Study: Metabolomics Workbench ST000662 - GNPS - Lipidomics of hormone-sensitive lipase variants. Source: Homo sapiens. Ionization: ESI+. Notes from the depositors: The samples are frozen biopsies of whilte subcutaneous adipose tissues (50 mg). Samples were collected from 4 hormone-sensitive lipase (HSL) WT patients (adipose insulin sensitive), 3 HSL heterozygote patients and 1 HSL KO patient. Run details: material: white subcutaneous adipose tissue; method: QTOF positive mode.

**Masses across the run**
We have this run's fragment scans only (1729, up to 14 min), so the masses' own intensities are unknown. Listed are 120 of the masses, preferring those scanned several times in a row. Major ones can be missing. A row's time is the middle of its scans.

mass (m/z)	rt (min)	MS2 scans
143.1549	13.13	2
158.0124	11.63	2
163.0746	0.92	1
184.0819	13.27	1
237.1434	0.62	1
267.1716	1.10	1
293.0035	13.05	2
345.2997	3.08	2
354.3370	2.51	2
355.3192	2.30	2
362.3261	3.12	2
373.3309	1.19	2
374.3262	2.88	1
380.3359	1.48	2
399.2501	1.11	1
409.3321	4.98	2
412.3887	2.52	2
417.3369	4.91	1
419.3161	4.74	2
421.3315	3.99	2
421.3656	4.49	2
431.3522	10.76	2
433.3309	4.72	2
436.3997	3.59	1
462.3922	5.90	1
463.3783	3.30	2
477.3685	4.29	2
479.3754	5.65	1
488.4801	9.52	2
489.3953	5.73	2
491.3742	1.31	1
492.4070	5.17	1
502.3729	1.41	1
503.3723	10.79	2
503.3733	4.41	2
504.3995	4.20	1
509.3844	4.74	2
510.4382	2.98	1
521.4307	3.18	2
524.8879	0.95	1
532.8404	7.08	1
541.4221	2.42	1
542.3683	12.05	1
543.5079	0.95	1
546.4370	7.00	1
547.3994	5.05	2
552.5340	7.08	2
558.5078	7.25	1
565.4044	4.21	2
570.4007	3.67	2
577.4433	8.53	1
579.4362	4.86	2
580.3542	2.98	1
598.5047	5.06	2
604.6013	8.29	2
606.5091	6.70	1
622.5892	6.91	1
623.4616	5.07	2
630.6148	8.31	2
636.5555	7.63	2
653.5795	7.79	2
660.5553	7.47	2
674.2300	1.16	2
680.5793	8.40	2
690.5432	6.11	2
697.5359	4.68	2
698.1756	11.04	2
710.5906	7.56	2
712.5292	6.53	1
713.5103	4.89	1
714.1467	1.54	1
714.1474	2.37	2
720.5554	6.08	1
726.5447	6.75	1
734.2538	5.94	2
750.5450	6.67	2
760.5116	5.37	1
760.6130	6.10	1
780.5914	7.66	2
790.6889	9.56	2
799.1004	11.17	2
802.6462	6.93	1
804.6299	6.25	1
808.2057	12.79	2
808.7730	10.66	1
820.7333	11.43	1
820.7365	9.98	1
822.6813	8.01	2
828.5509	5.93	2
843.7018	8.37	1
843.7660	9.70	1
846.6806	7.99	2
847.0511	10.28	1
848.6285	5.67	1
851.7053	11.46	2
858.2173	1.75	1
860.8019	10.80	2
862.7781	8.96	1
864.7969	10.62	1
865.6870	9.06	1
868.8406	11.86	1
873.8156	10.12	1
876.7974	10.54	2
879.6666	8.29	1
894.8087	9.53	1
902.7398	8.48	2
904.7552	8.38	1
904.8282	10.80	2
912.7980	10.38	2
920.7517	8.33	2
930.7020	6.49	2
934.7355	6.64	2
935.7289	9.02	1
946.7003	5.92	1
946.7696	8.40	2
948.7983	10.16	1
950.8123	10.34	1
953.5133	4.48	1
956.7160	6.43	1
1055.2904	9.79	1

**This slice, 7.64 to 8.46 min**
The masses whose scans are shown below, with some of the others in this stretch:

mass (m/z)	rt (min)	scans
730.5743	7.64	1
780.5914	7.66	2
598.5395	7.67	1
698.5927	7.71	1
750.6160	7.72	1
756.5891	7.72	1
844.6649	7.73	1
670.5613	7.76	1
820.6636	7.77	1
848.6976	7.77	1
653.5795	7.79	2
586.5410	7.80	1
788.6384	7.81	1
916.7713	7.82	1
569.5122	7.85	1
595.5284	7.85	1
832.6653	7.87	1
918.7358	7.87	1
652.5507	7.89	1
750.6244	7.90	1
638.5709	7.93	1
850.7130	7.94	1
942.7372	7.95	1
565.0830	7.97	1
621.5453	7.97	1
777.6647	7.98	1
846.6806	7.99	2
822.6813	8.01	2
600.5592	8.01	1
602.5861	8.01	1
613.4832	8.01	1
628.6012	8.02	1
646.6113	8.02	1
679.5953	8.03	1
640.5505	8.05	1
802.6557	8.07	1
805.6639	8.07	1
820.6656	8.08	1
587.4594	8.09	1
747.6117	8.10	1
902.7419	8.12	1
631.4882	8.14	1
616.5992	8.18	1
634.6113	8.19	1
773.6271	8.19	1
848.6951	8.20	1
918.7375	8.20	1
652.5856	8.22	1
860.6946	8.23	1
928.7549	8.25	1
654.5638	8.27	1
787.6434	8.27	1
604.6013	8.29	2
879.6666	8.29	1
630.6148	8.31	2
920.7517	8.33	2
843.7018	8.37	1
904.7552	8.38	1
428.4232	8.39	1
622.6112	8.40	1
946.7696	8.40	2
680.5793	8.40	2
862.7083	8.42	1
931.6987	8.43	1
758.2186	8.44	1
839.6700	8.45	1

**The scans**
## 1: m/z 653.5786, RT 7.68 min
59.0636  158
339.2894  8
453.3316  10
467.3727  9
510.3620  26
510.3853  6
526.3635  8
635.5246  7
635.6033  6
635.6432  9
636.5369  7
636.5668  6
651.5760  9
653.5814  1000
Ion formula probably C39H77N2O5+. Another ion of the same compound would help confirm this.

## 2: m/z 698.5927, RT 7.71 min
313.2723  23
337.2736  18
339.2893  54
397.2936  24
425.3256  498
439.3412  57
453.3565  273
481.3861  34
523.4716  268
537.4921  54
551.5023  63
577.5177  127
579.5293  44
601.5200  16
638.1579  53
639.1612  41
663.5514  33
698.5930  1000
Formula candidates: C41H80NO7+, score 0.71. Top candidate: [M+H]+ of C41H79NO7. If C41H80NO7+: fragments: 577.5177 C37H69O4+, 551.5023 C35H67O4+, 537.4921 C34H65O4+, 523.4716 C33H63O4+, 481.3861 C29H53O5+, 453.3565 C27H49O5+, 439.3412 C26H47O5+, 425.3256 C25H45O5+, 397.2936 C23H41O5+, 339.2893 C21H39O3+, 313.2723 C19H37O3+. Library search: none. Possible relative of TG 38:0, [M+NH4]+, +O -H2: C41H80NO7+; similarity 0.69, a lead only.

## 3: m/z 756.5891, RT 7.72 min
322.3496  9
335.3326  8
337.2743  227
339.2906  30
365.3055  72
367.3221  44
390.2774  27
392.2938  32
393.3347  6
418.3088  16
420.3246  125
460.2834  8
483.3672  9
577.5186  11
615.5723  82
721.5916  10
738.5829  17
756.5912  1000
Ion C43H83NO7P+, likely [M+H]+ of C43H82NO7P; structure open. Class: Glycerophospholipids.
Assigned peaks: 756.5912: C43H83NO7P+ precursor; 738.5829: C43H81NO6P+ loss of H2O; 615.5723: C41H75O3+; 577.5186: C37H69O4+; 420.3246: C22H47NO4P+; 418.3088: C22H45NO4P+; 367.3221: C23H43O3+; 365.3055: C23H41O3+; 339.2906: C21H39O3+; 337.2743: C21H37O3+

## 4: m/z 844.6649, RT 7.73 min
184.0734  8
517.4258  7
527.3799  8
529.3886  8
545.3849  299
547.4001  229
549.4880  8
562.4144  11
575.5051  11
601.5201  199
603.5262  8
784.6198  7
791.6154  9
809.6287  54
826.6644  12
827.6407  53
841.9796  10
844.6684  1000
Ion formula probably C51H90NO8+.
Assigned peaks: 844.6684: C51H90NO8+ precursor; 827.6407: C51H87O8+ loss of NH3; 809.6287: C51H85O7+ loss of H2O + NH3; 601.5201: C39H69O4+; 547.4001: C33H55O6+; 545.3849: C33H53O6+

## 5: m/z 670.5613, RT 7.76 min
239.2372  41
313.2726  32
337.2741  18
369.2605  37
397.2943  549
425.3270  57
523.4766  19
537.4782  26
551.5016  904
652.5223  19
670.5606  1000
Ion formula probably C39H76NO7+.
Assigned peaks: 670.5606: C39H76NO7+ precursor; 551.5016: C35H67O4+; 425.3270: C25H45O5+; 397.2943: C23H41O5+; 239.2372: C16H31O+

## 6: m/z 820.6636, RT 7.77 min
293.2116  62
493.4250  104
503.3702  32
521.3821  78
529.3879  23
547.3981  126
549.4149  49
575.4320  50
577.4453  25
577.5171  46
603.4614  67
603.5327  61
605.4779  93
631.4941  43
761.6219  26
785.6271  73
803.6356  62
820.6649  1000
Composition C49H90NO8+; not identified further.
Assigned peaks: 820.6649: C49H90NO8+ precursor; 803.6356: C49H87O8+ loss of NH3; 785.6271: C49H85O7+ loss of H2O + NH3; 761.6219: C46H83NO7+•; 631.4941: C39H67O6+; 605.4779: C37H65O6+; 603.5327: C39H71O4+; 603.4614: C37H63O6+; 577.5171: C37H69O4+; 577.4453: C35H61O6+; 575.4320: C35H59O6+; 549.4149: C33H57O6+; 547.3981: C33H55O6+; 521.3821: C31H53O6+; 503.3702: C31H51O5+; 493.4250: C31H57O4+; 293.2116: C18H29O3+

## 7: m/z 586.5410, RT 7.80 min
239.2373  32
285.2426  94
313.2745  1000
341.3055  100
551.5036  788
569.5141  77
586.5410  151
The fragments point to diacylglycerol: DG 16:0_16:0, C35H68O5, [M+NH4]+. Branching and the place of the chain on the backbone are not determined.
Assigned peaks: 586.5410: C35H72NO5+ precursor; 569.5141: C35H69O5+ loss of NH3; 551.5036: C35H67O4+ loss of H2O + NH3; 341.3055: C21H41O3+; 313.2745: C19H37O3+; 285.2426: C17H33O3+

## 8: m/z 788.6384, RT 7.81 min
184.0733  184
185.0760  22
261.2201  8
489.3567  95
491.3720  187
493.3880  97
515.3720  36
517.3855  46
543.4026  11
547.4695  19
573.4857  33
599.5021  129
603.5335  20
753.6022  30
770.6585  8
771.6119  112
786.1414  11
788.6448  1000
Precursor loses NH3 to 771.6119, H2O + NH3 to 753.6022. Formula: undetermined. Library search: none.

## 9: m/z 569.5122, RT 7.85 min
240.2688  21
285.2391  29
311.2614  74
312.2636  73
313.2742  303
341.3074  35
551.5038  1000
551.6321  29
Comes out with scan 7, and together they fit one molecule, C35H68O5, as [M+NH4]+ there and [M+H]+ here. So this ion is probably C35H69O5+.
Assigned peaks: 551.5038: C35H67O4+ loss of H2O; 313.2742: C19H37O3+

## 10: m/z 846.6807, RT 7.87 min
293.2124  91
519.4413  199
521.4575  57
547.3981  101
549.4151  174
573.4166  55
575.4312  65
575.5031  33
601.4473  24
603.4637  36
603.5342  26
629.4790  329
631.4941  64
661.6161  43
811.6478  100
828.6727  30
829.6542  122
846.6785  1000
Ion formula probably C51H92NO8+.
Assigned peaks: 846.6785: C51H92NO8+ precursor; 829.6542: C51H89O8+ loss of NH3; 828.6727: C51H90NO7+ loss of H2O; 811.6478: C51H87O7+ loss of H2O + NH3; 661.6161: C43H81O4+; 631.4941: C39H67O6+; 629.4790: C39H65O6+; 603.5342: C39H71O4+; 603.4637: C37H63O6+; 601.4473: C37H61O6+; 575.5031: C37H67O4+; 575.4312: C35H59O6+; 573.4166: C35H57O6+; 549.4151: C33H57O6+; 547.3981: C33H55O6+; 521.4575: C33H61O4+; 519.4413: C33H59O4+; 293.2124: C18H29O3+

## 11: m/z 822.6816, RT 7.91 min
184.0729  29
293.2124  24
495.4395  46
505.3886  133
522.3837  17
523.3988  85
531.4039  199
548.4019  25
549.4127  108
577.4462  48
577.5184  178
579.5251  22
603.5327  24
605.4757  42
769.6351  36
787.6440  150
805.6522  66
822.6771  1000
Composition C49H92NO8+; not identified further. A better scan would help confirm this.
Assigned peaks: 822.6771: C49H92NO8+ precursor; 805.6522: C49H89O8+ loss of NH3; 787.6440: C49H87O7+ loss of H2O + NH3; 769.6351: C49H85O6+ loss of 2 H2O + NH3; 605.4757: C37H65O6+; 603.5327: C39H71O4+; 577.5184: C37H69O4+; 577.4462: C35H61O6+; 549.4127: C33H57O6+; 523.3988: C31H55O6+; 505.3886: C31H53O5+; 495.4395: C31H59O4+; 293.2124: C18H29O3+

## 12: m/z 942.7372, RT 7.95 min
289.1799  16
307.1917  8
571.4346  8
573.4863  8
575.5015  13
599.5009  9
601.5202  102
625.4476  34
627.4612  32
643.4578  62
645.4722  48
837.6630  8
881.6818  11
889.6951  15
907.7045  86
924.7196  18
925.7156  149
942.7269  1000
Ion C57H100NO9+, likely [M+NH4]+ of C57H96O9; structure open.
Assigned peaks: 925.7156: C57H97O9+ loss of NH3; 907.7045: C57H95O8+ loss of H2O + NH3; 889.6951: C57H93O7+ loss of 2 H2O + NH3; 881.6818: C55H93O8+ loss of C2H7NO; 837.6630: C53H89O7+; 645.4722: C39H65O7+; 643.4578: C39H63O7+; 627.4612: C39H63O6+; 625.4476: C39H61O6+; 601.5202: C39H69O4+; 599.5009: C39H67O4+; 575.5015: C37H67O4+; 573.4863: C37H65O4+; 571.4346: C36H59O5+; 307.1917: C18H27O4+; 289.1799: C18H25O3+

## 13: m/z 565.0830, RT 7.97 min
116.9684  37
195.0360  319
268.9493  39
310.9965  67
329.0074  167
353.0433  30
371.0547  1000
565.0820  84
Formula candidates: C27H22N2O8PS+, score 0.10. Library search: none.

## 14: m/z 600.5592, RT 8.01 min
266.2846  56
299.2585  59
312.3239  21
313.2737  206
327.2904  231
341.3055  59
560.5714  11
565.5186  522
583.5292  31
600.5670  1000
C36H74NO5+ fits the precursor's mass; [M+NH4]+ of C36H70O5. Structure not assigned.
Assigned peaks: 583.5292: C36H71O5+ loss of NH3; 565.5186: C36H69O4+ loss of H2O + NH3; 341.3055: C21H41O3+; 327.2904: C20H39O3+; 313.2737: C19H37O3+; 299.2585: C18H35O3+; 266.2846: C18H36N+

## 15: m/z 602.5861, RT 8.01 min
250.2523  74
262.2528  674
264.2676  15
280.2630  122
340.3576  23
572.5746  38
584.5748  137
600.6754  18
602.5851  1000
Composition C40H76NO2+; not identified further. Class: Fatty Acyls.
Assigned peaks: 602.5851: C40H76NO2+ precursor; 584.5748: C40H74NO+ loss of H2O; 572.5746: C39H74NO+ loss of CH2O; 280.2630: C18H34NO+; 262.2528: C18H32N+; 250.2523: C17H32N+

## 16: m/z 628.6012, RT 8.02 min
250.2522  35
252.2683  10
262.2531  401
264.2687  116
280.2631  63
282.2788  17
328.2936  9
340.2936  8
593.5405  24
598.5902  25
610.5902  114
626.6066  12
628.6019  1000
Composition C42H78NO2+; not identified further.
Assigned peaks: 628.6019: C42H78NO2+ precursor; 610.5902: C42H76NO+ loss of H2O; 598.5902: C41H76NO+ loss of CH2O; 282.2788: C18H36NO+; 280.2631: C18H34NO+; 264.2687: C18H34N+; 262.2531: C18H32N+; 250.2522: C17H32N+

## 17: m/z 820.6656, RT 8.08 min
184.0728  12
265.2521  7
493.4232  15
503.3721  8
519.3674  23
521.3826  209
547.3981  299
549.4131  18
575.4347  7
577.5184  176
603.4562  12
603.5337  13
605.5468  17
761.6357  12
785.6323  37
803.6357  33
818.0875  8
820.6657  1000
Ion formula probably C49H90NO8+.
Assigned peaks: 820.6657: C49H90NO8+ precursor; 803.6357: C49H87O8+ loss of NH3; 785.6323: C49H85O7+ loss of H2O + NH3; 603.5337: C39H71O4+; 577.5184: C37H69O4+; 549.4131: C33H57O6+; 547.3981: C33H55O6+; 521.3826: C31H53O6+; 519.3674: C31H51O6+; 493.4232: C31H57O4+

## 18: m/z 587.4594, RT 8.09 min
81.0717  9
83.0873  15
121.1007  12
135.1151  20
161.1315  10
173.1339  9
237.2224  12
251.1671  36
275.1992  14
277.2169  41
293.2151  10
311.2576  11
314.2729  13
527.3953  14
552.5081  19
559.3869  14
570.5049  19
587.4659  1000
By mass alone: 173.1339 C13H17+, 121.1007 C9H13+. Formula: undetermined. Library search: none.

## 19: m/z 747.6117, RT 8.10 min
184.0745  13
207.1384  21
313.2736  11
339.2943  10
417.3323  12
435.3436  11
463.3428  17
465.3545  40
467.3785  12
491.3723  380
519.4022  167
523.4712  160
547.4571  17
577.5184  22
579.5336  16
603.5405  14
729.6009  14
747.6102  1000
Ion formula probably C46H83O7+.
Assigned peaks: 747.6102: C46H83O7+ precursor; 579.5336: C37H71O4+; 577.5184: C37H69O4+; 547.4571: C31H63O7+; 523.4712: C33H63O4+; 519.4022: C32H55O5+; 491.3723: C30H51O5+; 463.3428: C28H47O5+; 207.1384: C13H19O2+

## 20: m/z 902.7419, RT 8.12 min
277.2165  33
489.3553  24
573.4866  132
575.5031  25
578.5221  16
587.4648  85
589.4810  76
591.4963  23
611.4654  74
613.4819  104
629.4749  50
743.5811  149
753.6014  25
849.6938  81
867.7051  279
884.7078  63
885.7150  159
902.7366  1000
Precursor loses NH3 to 885.7150, H2O + NH3 to 867.7051. Formula: undetermined. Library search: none.

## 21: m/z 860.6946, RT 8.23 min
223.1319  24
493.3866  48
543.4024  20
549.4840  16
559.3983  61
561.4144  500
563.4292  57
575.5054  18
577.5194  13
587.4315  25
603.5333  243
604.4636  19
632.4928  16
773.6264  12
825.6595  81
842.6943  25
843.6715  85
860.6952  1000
Precursor loses NH3 to 843.6715, H2O + NH3 to 825.6595. Formula: undetermined. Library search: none.

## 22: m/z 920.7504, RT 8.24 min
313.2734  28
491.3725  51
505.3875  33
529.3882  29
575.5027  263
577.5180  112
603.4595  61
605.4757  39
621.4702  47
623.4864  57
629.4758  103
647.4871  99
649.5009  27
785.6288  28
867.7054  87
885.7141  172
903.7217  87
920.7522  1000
Ion formula probably C55H102NO9+.
Assigned peaks: 920.7522: C55H102NO9+ precursor; 885.7141: C55H97O8+ loss of H2O + NH3; 867.7054: C55H95O7+ loss of 2 H2O + NH3; 649.5009: C39H69O7+; 647.4871: C39H67O7+; 623.4864: C37H67O7+; 621.4702: C37H65O7+; 605.4757: C37H65O6+; 603.4595: C37H63O6+; 577.5180: C37H69O4+; 575.5027: C37H67O4+; 505.3875: C31H53O5+; 491.3725: C30H51O5+; 313.2734: C19H37O3+

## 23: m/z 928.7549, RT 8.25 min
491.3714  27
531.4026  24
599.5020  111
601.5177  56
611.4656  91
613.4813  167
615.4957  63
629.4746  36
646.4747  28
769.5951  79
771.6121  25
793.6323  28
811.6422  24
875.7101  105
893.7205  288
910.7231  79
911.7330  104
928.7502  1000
Precursor loses NH3 to 911.7330, H2O + NH3 to 893.7205. Formula: undetermined. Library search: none.

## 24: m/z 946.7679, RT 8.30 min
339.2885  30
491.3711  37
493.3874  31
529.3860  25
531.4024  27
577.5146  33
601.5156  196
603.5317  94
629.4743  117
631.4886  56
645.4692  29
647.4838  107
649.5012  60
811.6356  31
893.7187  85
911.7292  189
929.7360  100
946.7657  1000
Ion formula probably C57H104NO9+. Another ion of the same compound would help confirm this.
Assigned peaks: 946.7657: C57H104NO9+ precursor; 911.7292: C57H99O8+ loss of H2O + NH3; 893.7187: C57H97O7+ loss of 2 H2O + NH3; 649.5012: C39H69O7+; 645.4692: C39H65O7+; 629.4743: C39H65O6+; 603.5317: C39H71O4+; 601.5156: C39H69O4+; 531.4024: C33H55O5+; 529.3860: C33H53O5+; 493.3874: C30H53O5+; 339.2885: C21H39O3+

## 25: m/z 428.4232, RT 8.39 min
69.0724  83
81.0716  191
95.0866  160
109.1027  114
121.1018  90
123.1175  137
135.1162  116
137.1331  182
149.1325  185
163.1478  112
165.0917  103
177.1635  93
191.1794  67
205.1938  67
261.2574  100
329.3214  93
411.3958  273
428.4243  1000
Composition C30H54N+; not identified further.
Assigned peaks: 428.4243: C30H54N+ precursor; 329.3214: C24H41+ loss of C6H13N; 261.2574: C19H33+; 191.1794: C14H23+; 177.1635: C13H21+; 163.1478: C12H19+; 149.1325: C11H17+; 137.1331: C10H17+; 135.1162: C10H15+; 123.1175: C9H15+; 121.1018: C9H13+; 95.0866: C7H11+

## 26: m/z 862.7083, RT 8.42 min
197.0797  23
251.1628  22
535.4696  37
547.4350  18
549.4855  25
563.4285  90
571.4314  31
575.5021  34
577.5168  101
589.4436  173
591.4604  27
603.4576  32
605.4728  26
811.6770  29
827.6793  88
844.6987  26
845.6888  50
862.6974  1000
Precursor loses NH3 to 845.6888, H2O to 844.6987. Formula: undetermined. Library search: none.

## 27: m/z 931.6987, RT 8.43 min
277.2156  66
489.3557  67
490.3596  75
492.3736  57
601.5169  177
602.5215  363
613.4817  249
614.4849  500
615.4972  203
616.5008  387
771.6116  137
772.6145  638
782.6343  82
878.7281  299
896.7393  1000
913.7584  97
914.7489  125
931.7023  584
Ion formula probably C57H96NaO8+. Another ion of the same compound would help confirm this.
Assigned peaks: 931.7023: C57H96NaO8+ precursor; 772.6145: C46H85NaO7+•; 614.4849: C37H67NaO5+•

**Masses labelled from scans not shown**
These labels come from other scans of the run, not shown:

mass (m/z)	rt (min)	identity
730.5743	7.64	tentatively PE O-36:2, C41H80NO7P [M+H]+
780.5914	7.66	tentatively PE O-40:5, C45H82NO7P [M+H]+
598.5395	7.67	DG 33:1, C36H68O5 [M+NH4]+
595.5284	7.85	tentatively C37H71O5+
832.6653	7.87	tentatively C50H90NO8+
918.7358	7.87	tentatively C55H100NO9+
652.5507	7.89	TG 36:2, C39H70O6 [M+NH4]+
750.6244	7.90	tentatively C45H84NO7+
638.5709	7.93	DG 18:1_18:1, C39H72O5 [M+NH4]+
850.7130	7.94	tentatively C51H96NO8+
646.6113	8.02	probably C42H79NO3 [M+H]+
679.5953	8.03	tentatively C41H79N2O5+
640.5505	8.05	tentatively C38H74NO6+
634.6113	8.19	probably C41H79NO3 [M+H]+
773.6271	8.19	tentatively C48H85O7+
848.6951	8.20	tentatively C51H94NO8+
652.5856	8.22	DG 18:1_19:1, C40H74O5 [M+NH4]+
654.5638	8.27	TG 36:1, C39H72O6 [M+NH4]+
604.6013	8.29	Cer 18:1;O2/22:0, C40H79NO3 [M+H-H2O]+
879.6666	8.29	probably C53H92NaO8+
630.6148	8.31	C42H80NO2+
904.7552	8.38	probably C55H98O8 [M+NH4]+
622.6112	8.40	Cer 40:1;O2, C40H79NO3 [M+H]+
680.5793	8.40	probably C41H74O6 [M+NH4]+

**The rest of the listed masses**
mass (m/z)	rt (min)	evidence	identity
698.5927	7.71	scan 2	unknown
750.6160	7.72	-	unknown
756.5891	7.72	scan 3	probably C43H82NO7P [M+H]+
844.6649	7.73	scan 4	tentatively C51H90NO8+
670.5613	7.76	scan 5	tentatively C39H76NO7+
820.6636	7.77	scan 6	C49H90NO8+
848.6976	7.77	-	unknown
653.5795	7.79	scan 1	tentatively C39H77N2O5+
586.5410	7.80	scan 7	DG 16:0_16:0, C35H68O5 [M+NH4]+
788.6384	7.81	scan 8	unknown
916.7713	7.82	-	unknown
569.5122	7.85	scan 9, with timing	probably [M+H]+ of the molecule that gives 586.5410 (DG 16:0_16:0)
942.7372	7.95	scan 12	probably C57H96O9 [M+NH4]+
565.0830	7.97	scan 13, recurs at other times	unknown (perhaps background, or a peak's tail)
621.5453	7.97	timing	probably [M+H]+ of the molecule that gives 638.5709 (DG 18:1_18:1)
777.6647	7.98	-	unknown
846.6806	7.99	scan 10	tentatively C51H92NO8+
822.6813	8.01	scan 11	probably C49H92NO8+
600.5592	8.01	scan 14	probably C36H70O5 [M+NH4]+
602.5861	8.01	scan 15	C40H76NO2+
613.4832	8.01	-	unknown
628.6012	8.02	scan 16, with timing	probably [M+H-H2O]+ of the molecule that gives 646.6113 (C42H79NO3)
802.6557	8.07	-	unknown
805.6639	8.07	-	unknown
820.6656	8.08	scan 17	tentatively C49H90NO8+
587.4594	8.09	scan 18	unknown
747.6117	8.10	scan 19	tentatively C46H83O7+
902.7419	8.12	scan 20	unknown
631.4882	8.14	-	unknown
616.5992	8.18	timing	probably [M+H-H2O]+ of the molecule that gives 634.6113 (C41H79NO3)
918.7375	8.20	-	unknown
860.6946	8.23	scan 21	unknown
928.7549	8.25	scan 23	unknown
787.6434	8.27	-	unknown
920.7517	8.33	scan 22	tentatively C55H102NO9+
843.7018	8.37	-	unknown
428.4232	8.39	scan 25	C30H54N+
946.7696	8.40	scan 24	tentatively C57H104NO9+
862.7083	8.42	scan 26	unknown
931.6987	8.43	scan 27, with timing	tentatively C57H96NaO8+, though it may just be [M+2Na-H]+ of the molecule that gives 904.7552 (C55H98O8)
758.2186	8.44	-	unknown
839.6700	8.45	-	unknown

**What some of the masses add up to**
- At 7.80 min, 2 masses probably come from one molecule, DG 16:0_16:0 (C35H68O5): 586.5410 [M+NH4]+ and 569.5122 [M+H]+.
- At 7.93 min, 2 masses probably come from one molecule, DG 18:1_18:1 (C39H72O5): 638.5709 [M+NH4]+ and 621.5453 [M+H]+.
- At 8.02 min, 2 masses probably come from one molecule, C42H79NO3: 646.6113 [M+H]+ and 628.6012 [M+H-H2O]+.
- At 8.19 min, 2 masses probably come from one molecule, C41H79NO3: 634.6113 [M+H]+ and 616.5992 [M+H-H2O]+.